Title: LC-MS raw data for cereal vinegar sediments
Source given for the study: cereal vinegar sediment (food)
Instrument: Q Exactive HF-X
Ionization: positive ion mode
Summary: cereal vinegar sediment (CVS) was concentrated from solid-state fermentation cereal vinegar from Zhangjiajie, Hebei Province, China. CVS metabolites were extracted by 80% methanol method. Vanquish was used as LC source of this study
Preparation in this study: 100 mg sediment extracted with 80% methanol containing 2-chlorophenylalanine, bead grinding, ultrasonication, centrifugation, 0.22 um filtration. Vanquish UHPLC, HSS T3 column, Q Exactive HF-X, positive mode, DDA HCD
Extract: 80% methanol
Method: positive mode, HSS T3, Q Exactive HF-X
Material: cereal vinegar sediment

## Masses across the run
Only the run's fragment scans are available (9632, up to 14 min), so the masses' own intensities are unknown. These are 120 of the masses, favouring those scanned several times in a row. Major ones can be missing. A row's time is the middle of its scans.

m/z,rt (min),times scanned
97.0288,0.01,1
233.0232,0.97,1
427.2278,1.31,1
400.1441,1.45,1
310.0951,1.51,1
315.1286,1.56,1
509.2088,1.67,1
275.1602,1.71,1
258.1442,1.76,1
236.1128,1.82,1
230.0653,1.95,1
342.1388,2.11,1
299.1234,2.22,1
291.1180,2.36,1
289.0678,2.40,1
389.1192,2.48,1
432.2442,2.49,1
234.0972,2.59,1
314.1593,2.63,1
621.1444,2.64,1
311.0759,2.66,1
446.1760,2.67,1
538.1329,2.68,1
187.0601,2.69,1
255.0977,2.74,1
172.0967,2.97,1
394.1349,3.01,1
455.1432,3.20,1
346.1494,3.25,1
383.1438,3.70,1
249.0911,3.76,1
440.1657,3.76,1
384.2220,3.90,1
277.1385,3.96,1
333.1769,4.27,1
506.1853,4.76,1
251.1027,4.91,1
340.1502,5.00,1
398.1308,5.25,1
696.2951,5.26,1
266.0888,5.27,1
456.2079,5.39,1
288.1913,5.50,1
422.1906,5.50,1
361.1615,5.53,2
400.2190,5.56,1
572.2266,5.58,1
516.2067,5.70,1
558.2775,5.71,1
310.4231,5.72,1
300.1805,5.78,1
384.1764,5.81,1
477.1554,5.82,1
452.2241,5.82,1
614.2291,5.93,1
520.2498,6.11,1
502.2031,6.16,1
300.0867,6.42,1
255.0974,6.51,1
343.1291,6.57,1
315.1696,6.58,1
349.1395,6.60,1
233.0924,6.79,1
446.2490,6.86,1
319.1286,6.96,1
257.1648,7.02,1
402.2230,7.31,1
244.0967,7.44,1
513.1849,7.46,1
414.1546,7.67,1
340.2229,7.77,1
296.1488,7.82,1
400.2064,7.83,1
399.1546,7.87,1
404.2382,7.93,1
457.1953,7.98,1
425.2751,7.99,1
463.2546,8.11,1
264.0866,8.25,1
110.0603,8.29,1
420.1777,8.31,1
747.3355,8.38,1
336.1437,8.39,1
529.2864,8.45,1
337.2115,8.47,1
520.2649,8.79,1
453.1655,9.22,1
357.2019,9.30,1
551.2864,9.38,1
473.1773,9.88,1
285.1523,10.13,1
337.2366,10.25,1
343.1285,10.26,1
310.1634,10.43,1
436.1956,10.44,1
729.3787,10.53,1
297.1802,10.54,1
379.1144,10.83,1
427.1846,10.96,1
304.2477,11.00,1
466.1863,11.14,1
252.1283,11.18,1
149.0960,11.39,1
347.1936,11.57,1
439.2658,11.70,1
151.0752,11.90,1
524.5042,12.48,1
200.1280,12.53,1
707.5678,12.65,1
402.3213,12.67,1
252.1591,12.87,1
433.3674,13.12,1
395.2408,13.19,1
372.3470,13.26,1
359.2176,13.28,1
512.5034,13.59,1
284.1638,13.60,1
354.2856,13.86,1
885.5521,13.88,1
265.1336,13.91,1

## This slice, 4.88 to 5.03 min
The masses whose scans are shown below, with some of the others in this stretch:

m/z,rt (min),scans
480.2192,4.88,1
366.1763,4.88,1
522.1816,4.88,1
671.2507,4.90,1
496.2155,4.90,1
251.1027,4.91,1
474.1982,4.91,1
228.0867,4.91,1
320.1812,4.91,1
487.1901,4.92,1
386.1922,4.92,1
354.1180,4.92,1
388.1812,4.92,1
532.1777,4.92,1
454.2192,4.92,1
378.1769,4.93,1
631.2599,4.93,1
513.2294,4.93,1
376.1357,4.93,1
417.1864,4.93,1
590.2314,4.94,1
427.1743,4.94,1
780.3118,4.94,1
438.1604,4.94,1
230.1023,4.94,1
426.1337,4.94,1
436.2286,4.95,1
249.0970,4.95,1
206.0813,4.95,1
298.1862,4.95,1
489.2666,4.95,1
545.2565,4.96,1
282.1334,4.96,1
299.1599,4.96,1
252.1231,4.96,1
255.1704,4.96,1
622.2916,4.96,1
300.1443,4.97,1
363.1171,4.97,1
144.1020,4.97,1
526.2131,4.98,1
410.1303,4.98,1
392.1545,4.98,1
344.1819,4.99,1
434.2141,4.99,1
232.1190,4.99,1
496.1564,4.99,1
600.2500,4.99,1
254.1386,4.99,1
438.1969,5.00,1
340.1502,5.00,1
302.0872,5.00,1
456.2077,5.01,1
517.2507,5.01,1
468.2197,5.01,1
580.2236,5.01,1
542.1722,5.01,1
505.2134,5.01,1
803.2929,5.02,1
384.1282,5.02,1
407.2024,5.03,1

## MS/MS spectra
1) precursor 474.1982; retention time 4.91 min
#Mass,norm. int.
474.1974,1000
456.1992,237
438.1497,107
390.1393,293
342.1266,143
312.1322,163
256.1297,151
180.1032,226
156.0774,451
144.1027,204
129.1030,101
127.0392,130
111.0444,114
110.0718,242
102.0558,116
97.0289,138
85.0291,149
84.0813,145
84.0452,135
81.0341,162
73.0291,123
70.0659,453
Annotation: Low-mass fragments fit 156.0774 C6H10N3O2+, 144.1027 C7H14NO2+, 129.1030 C6H13N2O+, 127.0392 C6H7O3+, 111.0444 C6H7O2+, 110.0718 C5H8N3+, 102.0558 C4H8NO2+, 97.0289 C5H5O2+, 85.0291 C4H5O2+, 84.0813 C5H10N+, 84.0452 C4H6NO+, 81.0341 C5H5O+, 73.0291 C3H5O2+, 70.0659 C4H8N+. Often a marker: 110.0718 (histidine immonium), 84.0813 (lysine or pipecolate immonium), 84.0452 (glutamate or glutamine fragment); isomers are possible.

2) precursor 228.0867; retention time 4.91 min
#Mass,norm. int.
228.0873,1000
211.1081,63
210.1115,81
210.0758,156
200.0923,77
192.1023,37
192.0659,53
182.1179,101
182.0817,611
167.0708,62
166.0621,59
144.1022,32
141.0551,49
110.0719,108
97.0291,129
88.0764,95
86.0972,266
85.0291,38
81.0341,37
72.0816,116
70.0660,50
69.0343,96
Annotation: Ion formula C10H14NO5+; adduct and structure open. Estimated probability 0.99. Class: Carboxylic acids and derivatives.
Assigned peaks:
  69.0343 = C4H5O+
  70.0660 = C4H8N+
  72.0816 = C4H10N+
  81.0341 = C5H5O+
  85.0291 = C4H5O2+
  88.0764 = C4H10NO+
  97.0291 = C5H5O2+
  141.0551 = C7H9O3+ (C3H5NO2 lost)
  144.1022 = C7H14NO2+ (C3O3 lost)
  167.0708 = C9H11O3+ (CH3NO2 lost)
  182.0817 = C9H12NO3+ (CH2O2 lost)
  192.0659 = C10H10NO3+ (2 H2O lost)
  200.0923 = C9H14NO4+ (CO lost)
  228.0873 = C10H14NO5+ (precursor)

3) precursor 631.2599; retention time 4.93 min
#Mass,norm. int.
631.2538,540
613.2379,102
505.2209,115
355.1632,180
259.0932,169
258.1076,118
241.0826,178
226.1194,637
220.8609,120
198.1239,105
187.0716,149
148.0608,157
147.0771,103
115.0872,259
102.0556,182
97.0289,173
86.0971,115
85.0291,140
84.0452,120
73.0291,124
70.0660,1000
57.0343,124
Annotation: Low-mass fragments fit 147.0771 C5H11N2O3+, 115.0872 C5H11N2O+, 102.0556 C4H8NO2+, 97.0289 C5H5O2+, 86.0971 C5H12N+, 85.0291 C4H5O2+, 84.0452 C4H6NO+, 73.0291 C3H5O2+, 70.0660 C4H8N+, 57.0343 C3H5O+. Often a marker: 70.0660 (proline immonium); isomers are possible.

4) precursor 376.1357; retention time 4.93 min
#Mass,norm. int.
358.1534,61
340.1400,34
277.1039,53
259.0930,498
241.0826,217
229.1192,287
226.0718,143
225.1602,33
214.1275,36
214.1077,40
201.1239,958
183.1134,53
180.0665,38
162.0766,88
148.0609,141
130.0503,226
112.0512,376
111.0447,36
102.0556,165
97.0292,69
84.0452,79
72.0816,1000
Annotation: Low-mass fragments fit 148.0609 C5H10NO4+, 130.0503 C5H8NO3+, 112.0512 C4H6N3O+, 102.0556 C4H8NO2+, 97.0292 C5H5O2+, 84.0452 C4H6NO+, 72.0816 C4H10N+.

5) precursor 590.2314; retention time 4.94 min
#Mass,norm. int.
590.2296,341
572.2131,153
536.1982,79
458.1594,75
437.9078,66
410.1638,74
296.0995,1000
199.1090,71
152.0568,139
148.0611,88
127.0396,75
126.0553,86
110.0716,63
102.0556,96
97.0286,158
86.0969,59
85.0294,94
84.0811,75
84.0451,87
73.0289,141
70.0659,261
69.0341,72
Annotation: Low-mass fragments fit 148.0611 C5H10NO4+, 127.0396 C6H7O3+, 126.0553 C6H8NO2+, 110.0716 C5H8N3+, 102.0556 C4H8NO2+, 97.0286 C5H5O2+, 86.0969 C5H12N+, 84.0811 C5H10N+, 84.0451 C4H6NO+, 73.0289 C3H5O2+, 70.0659 C4H8N+, 69.0341 C4H5O+. Often a marker: 70.0659 (proline immonium); isomers are possible.

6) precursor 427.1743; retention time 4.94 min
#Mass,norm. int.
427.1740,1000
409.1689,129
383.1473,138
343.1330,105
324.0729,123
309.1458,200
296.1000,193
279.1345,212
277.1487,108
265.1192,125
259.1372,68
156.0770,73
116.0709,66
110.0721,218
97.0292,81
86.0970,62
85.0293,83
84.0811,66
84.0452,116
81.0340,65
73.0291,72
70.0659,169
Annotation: Low-mass fragments fit 156.0770 C6H10N3O2+, 116.0709 C5H10NO2+, 110.0721 C5H8N3+, 97.0292 C5H5O2+, 86.0970 C5H12N+, 85.0293 C4H5O2+, 84.0811 C5H10N+, 84.0452 C4H6NO+, 81.0340 C5H5O+, 73.0291 C3H5O2+, 70.0659 C4H8N+. Often a marker: 110.0721 (histidine immonium), 86.0970 (leucine or isoleucine immonium), 84.0811 (lysine or pipecolate immonium); isomers are possible.

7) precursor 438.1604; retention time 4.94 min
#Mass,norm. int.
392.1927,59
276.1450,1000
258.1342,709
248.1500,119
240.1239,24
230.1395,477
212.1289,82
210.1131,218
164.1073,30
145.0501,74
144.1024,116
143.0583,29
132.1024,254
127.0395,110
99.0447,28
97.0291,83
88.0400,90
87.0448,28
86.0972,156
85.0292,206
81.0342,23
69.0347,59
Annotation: Best ion formula, uncertain: C17H28NO12+. Estimated probability 0.72.
Assigned peaks:
  69.0347 = C4H5O+
  85.0292 = C4H5O2+
  97.0291 = C5H5O2+
  127.0395 = C6H7O3+
  145.0501 = C6H9O4+
  210.1131 = C11H16NO3+
  212.1289 = C11H18NO3+
  230.1395 = C11H20NO4+
  248.1500 = C11H22NO5+
  258.1342 = C12H20NO5+
  276.1450 = C12H22NO6+

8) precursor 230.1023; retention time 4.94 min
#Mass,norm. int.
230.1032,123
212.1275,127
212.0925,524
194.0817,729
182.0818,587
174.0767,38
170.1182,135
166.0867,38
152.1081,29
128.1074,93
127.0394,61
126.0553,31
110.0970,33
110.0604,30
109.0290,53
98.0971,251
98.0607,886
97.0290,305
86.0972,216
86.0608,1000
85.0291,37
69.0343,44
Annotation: Ion formula C10H16NO5+; adduct and structure open. Estimated probability 1.00.
Assigned peaks:
  69.0343 = C4H5O+
  86.0608 = C4H8NO+
  86.0972 = C5H12N+
  97.0290 = C5H5O2+
  98.0607 = C5H8NO+
  98.0971 = C6H12N+
  109.0290 = C6H5O2+
  127.0394 = C6H7O3+
  128.1074 = C7H14NO+
  182.0818 = C9H12NO3+ (CH4O2 lost)
  194.0817 = C10H12NO3+ (2 H2O lost)
  212.0925 = C10H14NO4+ (H2O lost)
  230.1032 = C10H16NO5+ (precursor)

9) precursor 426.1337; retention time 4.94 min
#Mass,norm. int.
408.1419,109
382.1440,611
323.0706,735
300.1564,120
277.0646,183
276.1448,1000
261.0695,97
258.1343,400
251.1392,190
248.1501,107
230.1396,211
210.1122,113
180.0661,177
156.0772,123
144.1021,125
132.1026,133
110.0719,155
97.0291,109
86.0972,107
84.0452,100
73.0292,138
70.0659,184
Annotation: Low-mass fragments fit 156.0772 C6H10N3O2+, 144.1021 C7H14NO2+, 132.1026 C6H14NO2+, 110.0719 C5H8N3+, 97.0291 C5H5O2+, 86.0972 C5H12N+, 84.0452 C4H6NO+, 73.0292 C3H5O2+, 70.0659 C4H8N+. Often a marker: 110.0719 (histidine immonium), 70.0659 (proline immonium); isomers are possible. Tentative formulas, best first: C18H24N3O7S+ 0.11.

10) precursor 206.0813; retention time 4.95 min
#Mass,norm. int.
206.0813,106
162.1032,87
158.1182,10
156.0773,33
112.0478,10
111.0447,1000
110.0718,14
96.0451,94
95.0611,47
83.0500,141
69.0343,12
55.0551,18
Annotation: Ion formula C11H12NO3+; adduct and structure open. Estimated probability 0.97.
Assigned peaks:
  83.0500 = C5H7O+
  96.0451 = C5H6NO+
  111.0447 = C6H7O2+ (C5H5NO lost)
  206.0813 = C11H12NO3+ (precursor)

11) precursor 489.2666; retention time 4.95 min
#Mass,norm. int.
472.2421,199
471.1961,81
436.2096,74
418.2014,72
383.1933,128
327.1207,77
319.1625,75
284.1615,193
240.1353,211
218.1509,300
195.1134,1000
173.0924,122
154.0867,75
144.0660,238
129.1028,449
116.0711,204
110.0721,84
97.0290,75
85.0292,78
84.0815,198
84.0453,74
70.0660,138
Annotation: Ion C20H37N6O8+, likely [M+H]+ of C20H36N6O8; structure open. Estimated probability 0.96. Class: Carboxylic acids and derivatives.
Assigned peaks:
  70.0660 = C4H8N+
  84.0453 = C4H6NO+
  84.0815 = C5H10N+
  85.0292 = C4H5O2+
  97.0290 = C5H5O2+
  110.0721 = C5H8N3+
  116.0711 = C5H10NO2+
  129.1028 = C6H13N2O+
  144.0660 = C6H10NO3+
  154.0867 = C8H12NO2+
  173.0924 = C7H13N2O3+
  195.1134 = C10H15N2O2+
  218.1509 = C9H20N3O3+
  240.1353 = C11H18N3O3+
  284.1615 = C13H22N3O4+
  319.1625 = C12H23N4O6+
  327.1207 = C14H19N2O7+
  383.1933 = C17H27N4O6+
  472.2421 = C20H34N5O8+ (NH3 lost)

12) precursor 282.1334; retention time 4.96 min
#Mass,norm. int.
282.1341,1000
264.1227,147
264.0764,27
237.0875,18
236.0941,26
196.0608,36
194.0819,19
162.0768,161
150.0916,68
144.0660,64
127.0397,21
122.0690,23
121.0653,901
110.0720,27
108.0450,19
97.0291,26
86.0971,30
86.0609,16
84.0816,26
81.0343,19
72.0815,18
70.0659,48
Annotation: Level 3: related to the [M+H]+ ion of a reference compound, O=C(O)C(O)C(O)C(O)C(O)CNCCc1ccc(O)cc1, with -H2O2 (-34.0055 Da). That gives C14H19NO5 ([M+H]+). The scaffold is a hypothesis.
Assigned peaks:
  121.0653 = C8H9O+
  144.0660 = C6H10NO3+
  150.0916 = C9H12NO+
  162.0768 = C6H12NO4+
  282.1341 = C14H20NO5+ (precursor)

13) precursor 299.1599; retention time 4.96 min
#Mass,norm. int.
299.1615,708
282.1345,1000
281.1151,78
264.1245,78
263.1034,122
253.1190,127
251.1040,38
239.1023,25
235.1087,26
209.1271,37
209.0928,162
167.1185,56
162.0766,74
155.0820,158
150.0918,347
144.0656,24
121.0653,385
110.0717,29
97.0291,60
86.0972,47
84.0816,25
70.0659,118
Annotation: Ion formula C14H23N2O5+; adduct and structure open. Estimated probability 0.99.
Assigned peaks:
  70.0659 = C4H8N+
  86.0972 = C5H12N+
  97.0291 = C5H5O2+
  121.0653 = C8H9O+
  150.0918 = C9H12NO+
  155.0820 = C7H11N2O2+
  162.0766 = C6H12NO4+
  167.1185 = C9H15N2O+
  209.0928 = C10H13N2O3+ (C4H10O2 lost)
  253.1190 = C12H17N2O4+ (C2H6O lost)
  264.1245 = C14H18NO4+ (H2O + NH3 lost)
  282.1345 = C14H20NO5+ (NH3 lost)
  299.1615 = C14H23N2O5+ (precursor)

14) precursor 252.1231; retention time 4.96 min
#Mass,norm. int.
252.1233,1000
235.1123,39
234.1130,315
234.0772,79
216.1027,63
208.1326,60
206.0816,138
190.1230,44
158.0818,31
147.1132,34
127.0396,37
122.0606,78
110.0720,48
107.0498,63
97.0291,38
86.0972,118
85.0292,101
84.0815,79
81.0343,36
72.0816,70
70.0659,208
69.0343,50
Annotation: Best ion formula, uncertain: C13H18NO4+. Estimated probability 0.89.
Assigned peaks:
  69.0343 = C4H5O+
  70.0659 = C4H8N+
  72.0816 = C4H10N+
  81.0343 = C5H5O+
  84.0815 = C5H10N+
  85.0292 = C4H5O2+
  86.0972 = C5H12N+
  97.0291 = C5H5O2+
  107.0498 = C7H7O+
  122.0606 = C7H8NO+
  127.0396 = C6H7O3+
  158.0818 = C7H12NO3+ (C6H6O lost)
  190.1230 = C12H16NO+ (CH2O3 lost)
  206.0816 = C11H12NO3+ (C2H6O lost)
  216.1027 = C13H14NO2+ (2 H2O lost)
  234.1130 = C13H16NO3+ (H2O lost)
  252.1233 = C13H18NO4+ (precursor)

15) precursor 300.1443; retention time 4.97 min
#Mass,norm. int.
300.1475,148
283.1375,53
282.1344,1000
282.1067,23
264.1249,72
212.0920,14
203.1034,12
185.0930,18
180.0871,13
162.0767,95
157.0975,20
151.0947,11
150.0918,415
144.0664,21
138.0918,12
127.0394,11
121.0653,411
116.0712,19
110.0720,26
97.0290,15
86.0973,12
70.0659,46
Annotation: Ion C14H22NO6+, likely [M+H]+ of C14H21NO6; structure open. Estimated probability 0.98.
Assigned peaks:
  70.0659 = C4H8N+
  121.0653 = C8H9O+
  150.0918 = C9H12NO+
  162.0767 = C6H12NO4+
  264.1249 = C14H18NO4+ (2 H2O lost)
  282.1344 = C14H20NO5+ (H2O lost)
  300.1475 = C14H22NO6+ (precursor)
Possible structures for C14H21NO6 [M+H]+ (probability):
  7% OCC1OC(O)(CNCCc2ccc(O)cc2)C(O)C1O (in silico)
  7% O=C(CNCCc1ccc(O)cc1)C(O)C(O)C(O)CO (in silico)
  86% other

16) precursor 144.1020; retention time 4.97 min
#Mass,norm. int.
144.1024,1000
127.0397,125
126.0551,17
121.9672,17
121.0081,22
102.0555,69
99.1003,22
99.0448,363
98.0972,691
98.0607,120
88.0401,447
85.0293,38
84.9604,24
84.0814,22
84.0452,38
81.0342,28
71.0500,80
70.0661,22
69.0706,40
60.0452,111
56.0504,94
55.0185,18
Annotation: Ion formula C7H14NO2+; adduct and structure open. Estimated probability 1.00. Class: Carboxylic acids and derivatives.
Assigned peaks:
  56.0504 = C3H6N+ (C4H8O2 lost)
  60.0452 = C2H6NO+ (C5H8O lost)
  69.0706 = C5H9+ (C2H5NO2 lost)
  71.0500 = C4H7O+ (C3H7NO lost)
  81.0342 = C5H5O+
  84.0452 = C4H6NO+ (C3H8O lost)
  85.0293 = C4H5O2+ (C3H9N lost)
  88.0401 = C3H6NO2+ (C4H8 lost)
  98.0607 = C5H8NO+ (C2H6O lost)
  98.0972 = C6H12N+ (CH2O2 lost)
  99.0448 = C5H7O2+ (C2H7N lost)
  102.0555 = C4H8NO2+ (C3H6 lost)
  144.1024 = C7H14NO2+ (precursor)

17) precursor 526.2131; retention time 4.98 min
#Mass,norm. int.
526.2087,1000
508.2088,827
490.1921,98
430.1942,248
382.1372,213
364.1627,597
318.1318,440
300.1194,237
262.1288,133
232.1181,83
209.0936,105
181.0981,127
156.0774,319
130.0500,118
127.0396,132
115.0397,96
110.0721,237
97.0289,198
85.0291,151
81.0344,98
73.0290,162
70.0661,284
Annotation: Mass differences fit C6H10O5 to 364.1627. Low-mass fragments fit 156.0774 C6H10N3O2+, 130.0500 C5H8NO3+, 127.0396 C6H7O3+, 115.0397 C5H7O3+, 110.0721 C5H8N3+, 97.0289 C5H5O2+, 85.0291 C4H5O2+, 73.0290 C3H5O2+. Often a marker: 110.0721 (histidine immonium); isomers are possible.

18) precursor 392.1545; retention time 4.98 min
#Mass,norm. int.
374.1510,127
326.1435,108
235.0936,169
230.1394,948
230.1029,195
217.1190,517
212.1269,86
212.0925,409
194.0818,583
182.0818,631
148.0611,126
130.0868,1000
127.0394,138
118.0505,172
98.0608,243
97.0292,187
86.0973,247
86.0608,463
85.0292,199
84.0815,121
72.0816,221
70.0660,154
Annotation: Best ion formula, uncertain: C16H26NO10+. Estimated probability 0.84.
Assigned peaks:
  70.0660 = C4H8N+
  72.0816 = C4H10N+
  84.0815 = C5H10N+
  85.0292 = C4H5O2+
  86.0608 = C4H8NO+
  86.0973 = C5H12N+
  97.0292 = C5H5O2+
  98.0608 = C5H8NO+
  118.0505 = C4H8NO3+
  127.0394 = C6H7O3+
  130.0868 = C6H12NO2+
  148.0611 = C5H10NO4+
  182.0818 = C9H12NO3+
  194.0818 = C10H12NO3+
  212.0925 = C10H14NO4+
  230.1029 = C10H16NO5+
  230.1394 = C11H20NO4+

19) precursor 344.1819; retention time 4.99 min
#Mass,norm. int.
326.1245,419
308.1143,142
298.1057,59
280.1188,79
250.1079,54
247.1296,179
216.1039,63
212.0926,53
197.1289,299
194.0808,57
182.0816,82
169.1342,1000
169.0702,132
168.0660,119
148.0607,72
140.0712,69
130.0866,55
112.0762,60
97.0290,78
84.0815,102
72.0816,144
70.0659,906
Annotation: [M+H]+ of C15H25N3O6; a weak lead is Pro-Val-Glu, CC(C)C(NC(=O)C1CCCN1)C(=O)NC(CCC(=O)O)C(=O)O or something close to it. Estimated probability 0.51.
Assigned peaks:
  70.0659 = C4H8N+
  72.0816 = C4H10N+
  84.0815 = C5H10N+
  97.0290 = C5H5O2+
  112.0762 = C6H10NO+
  130.0866 = C6H12NO2+
  140.0712 = C7H10NO2+
  148.0607 = C5H10NO4+
  168.0660 = C8H10NO3+
  169.1342 = C9H17N2O+
  182.0816 = C9H12NO3+
  197.1289 = C10H17N2O2+
  212.0926 = C10H14NO4+
  216.1039 = C13H14NO2+
  247.1296 = C10H19N2O5+ (C5H7NO lost)
  250.1079 = C13H16NO4+
  280.1188 = C14H18NO5+

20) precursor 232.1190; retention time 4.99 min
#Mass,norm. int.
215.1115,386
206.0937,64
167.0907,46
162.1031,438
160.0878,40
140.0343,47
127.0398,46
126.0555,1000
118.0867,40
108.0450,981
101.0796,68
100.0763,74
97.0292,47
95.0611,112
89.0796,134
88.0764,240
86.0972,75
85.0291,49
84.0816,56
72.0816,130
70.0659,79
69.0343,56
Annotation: Low-mass fragments fit 162.1031 C9H12N3+, 126.0555 C6H8NO2+, 100.0763 C5H10NO+, 95.0611 C5H7N2+, 88.0764 C4H10NO+, 86.0972 C5H12N+, 84.0816 C5H10N+, 72.0816 C4H10N+, 70.0659 C4H8N+, 69.0343 C4H5O+.

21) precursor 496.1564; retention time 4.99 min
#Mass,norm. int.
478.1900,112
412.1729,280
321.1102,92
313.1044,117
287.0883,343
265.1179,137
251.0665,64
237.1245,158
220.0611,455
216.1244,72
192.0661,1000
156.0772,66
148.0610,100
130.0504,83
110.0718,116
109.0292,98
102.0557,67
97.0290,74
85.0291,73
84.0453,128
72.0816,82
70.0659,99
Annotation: Low-mass fragments fit 156.0772 C6H10N3O2+, 148.0610 C5H10NO4+, 130.0504 C5H8NO3+, 110.0718 C5H8N3+, 109.0292 C6H5O2+, 102.0557 C4H8NO2+, 97.0290 C5H5O2+, 85.0291 C4H5O2+, 72.0816 C4H10N+, 70.0659 C4H8N+. Tentative formulas, best first: C21H26N3O11+ 0.11.

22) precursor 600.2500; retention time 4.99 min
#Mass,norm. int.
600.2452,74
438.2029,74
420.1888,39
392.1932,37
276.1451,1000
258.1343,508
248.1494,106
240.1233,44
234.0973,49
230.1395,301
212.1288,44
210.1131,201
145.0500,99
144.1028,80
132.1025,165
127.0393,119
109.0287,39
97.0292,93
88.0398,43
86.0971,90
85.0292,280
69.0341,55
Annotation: Ion formula C24H42NO16+; adduct and structure open. Estimated probability 0.99.
Assigned peaks:
  69.0341 = C4H5O+
  85.0292 = C4H5O2+
  86.0971 = C5H12N+
  88.0398 = C3H6NO2+
  97.0292 = C5H5O2+
  127.0393 = C6H7O3+
  132.1025 = C6H14NO2+
  144.1028 = C7H14NO2+
  145.0500 = C6H9O4+
  210.1131 = C11H16NO3+
  212.1288 = C11H18NO3+
  230.1395 = C11H20NO4+
  234.0973 = C9H16NO6+
  240.1233 = C12H18NO4+
  248.1494 = C11H22NO5+
  258.1343 = C12H20NO5+
  276.1451 = C12H22NO6+

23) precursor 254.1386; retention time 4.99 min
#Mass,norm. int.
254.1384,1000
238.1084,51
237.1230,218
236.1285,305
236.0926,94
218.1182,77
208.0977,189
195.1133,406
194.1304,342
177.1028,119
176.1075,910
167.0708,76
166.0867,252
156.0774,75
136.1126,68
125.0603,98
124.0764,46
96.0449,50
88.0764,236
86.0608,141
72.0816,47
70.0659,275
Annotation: Ion formula C13H20NO4+; adduct and structure open. Estimated probability 0.97.
Assigned peaks:
  70.0659 = C4H8N+
  72.0816 = C4H10N+
  86.0608 = C4H8NO+
  88.0764 = C4H10NO+
  96.0449 = C5H6NO+
  124.0764 = C7H10NO+
  125.0603 = C7H9O2+
  136.1126 = C9H14N+
  166.0867 = C9H12NO2+ (C4H8O2 lost)
  167.0708 = C9H11O3+ (C4H9NO lost)
  176.1075 = C11H14NO+ (C2H6O3 lost)
  194.1304 = C12H18O2+•
  208.0977 = C11H14NO3+ (C2H6O lost)
  218.1182 = C13H16NO2+ (2 H2O lost)
  236.1285 = C13H18NO3+ (H2O lost)
  238.1084 = C12H16NO4+ (CH4 lost)
  254.1384 = C13H20NO4+ (precursor)

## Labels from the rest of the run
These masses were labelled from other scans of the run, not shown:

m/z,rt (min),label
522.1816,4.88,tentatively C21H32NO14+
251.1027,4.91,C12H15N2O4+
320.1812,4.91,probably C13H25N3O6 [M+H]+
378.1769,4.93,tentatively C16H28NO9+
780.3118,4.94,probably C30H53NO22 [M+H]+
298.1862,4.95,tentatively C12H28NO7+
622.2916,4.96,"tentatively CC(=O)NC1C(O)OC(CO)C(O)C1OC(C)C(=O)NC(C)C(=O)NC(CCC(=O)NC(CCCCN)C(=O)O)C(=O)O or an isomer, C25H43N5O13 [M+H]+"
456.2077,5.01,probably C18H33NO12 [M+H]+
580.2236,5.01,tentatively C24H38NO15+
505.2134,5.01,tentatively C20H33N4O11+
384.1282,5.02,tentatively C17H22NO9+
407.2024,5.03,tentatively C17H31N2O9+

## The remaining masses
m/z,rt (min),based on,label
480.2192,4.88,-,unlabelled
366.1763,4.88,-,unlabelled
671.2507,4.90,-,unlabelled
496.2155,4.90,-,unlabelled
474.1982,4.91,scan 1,unlabelled
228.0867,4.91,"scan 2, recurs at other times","C10H14NO5+ (perhaps background, or a peak's tail)"
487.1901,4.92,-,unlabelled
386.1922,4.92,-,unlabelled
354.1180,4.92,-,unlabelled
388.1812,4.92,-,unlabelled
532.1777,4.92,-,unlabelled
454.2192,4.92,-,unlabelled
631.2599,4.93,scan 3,unlabelled
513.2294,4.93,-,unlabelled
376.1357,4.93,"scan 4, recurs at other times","unlabelled (perhaps background, or a peak's tail)"
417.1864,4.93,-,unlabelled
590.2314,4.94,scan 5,unlabelled
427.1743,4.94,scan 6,unlabelled
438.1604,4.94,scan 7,tentatively C17H28NO12+
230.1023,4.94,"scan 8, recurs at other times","C10H16NO5+ (perhaps background, or a peak's tail)"
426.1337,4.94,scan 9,unlabelled
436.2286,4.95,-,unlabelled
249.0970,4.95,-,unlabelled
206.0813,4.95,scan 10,C11H12NO3+
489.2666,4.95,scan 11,probably C20H36N6O8 [M+H]+
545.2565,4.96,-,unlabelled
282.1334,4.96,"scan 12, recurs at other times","probably C14H19NO5 [M+H]+ (perhaps background, or a peak's tail)"
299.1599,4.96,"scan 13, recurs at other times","C14H23N2O5+ (perhaps background, or a peak's tail)"
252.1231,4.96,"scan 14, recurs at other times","tentatively C13H18NO4+ (perhaps background, or a peak's tail)"
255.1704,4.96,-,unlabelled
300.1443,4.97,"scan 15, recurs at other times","probably C14H21NO6 [M+H]+ (perhaps background, or a peak's tail)"
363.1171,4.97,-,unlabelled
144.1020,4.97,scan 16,C7H14NO2+
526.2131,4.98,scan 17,unlabelled
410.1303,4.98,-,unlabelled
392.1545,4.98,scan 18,tentatively C16H26NO10+
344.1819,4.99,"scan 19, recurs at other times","tentatively Pro-Val-Glu or an isomer, C15H25N3O6 [M+H]+ (perhaps background, or a peak's tail)"
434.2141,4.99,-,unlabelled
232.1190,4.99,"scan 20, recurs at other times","unlabelled (perhaps background, or a peak's tail)"
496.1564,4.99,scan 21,unlabelled
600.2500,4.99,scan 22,C24H42NO16+
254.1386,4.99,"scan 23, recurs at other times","C13H20NO4+ (perhaps background, or a peak's tail)"
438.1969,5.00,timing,probably [M+H-H2O]+ of the molecule that gives 456.2077 (C18H33NO12)
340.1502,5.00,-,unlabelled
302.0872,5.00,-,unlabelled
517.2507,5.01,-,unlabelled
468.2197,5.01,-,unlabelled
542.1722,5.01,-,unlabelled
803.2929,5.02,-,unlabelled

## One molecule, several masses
- At 5.01 min, 2 masses probably come from one molecule, C18H33NO12: 456.2077 [M+H]+ and 438.1969 [M+H-H2O]+.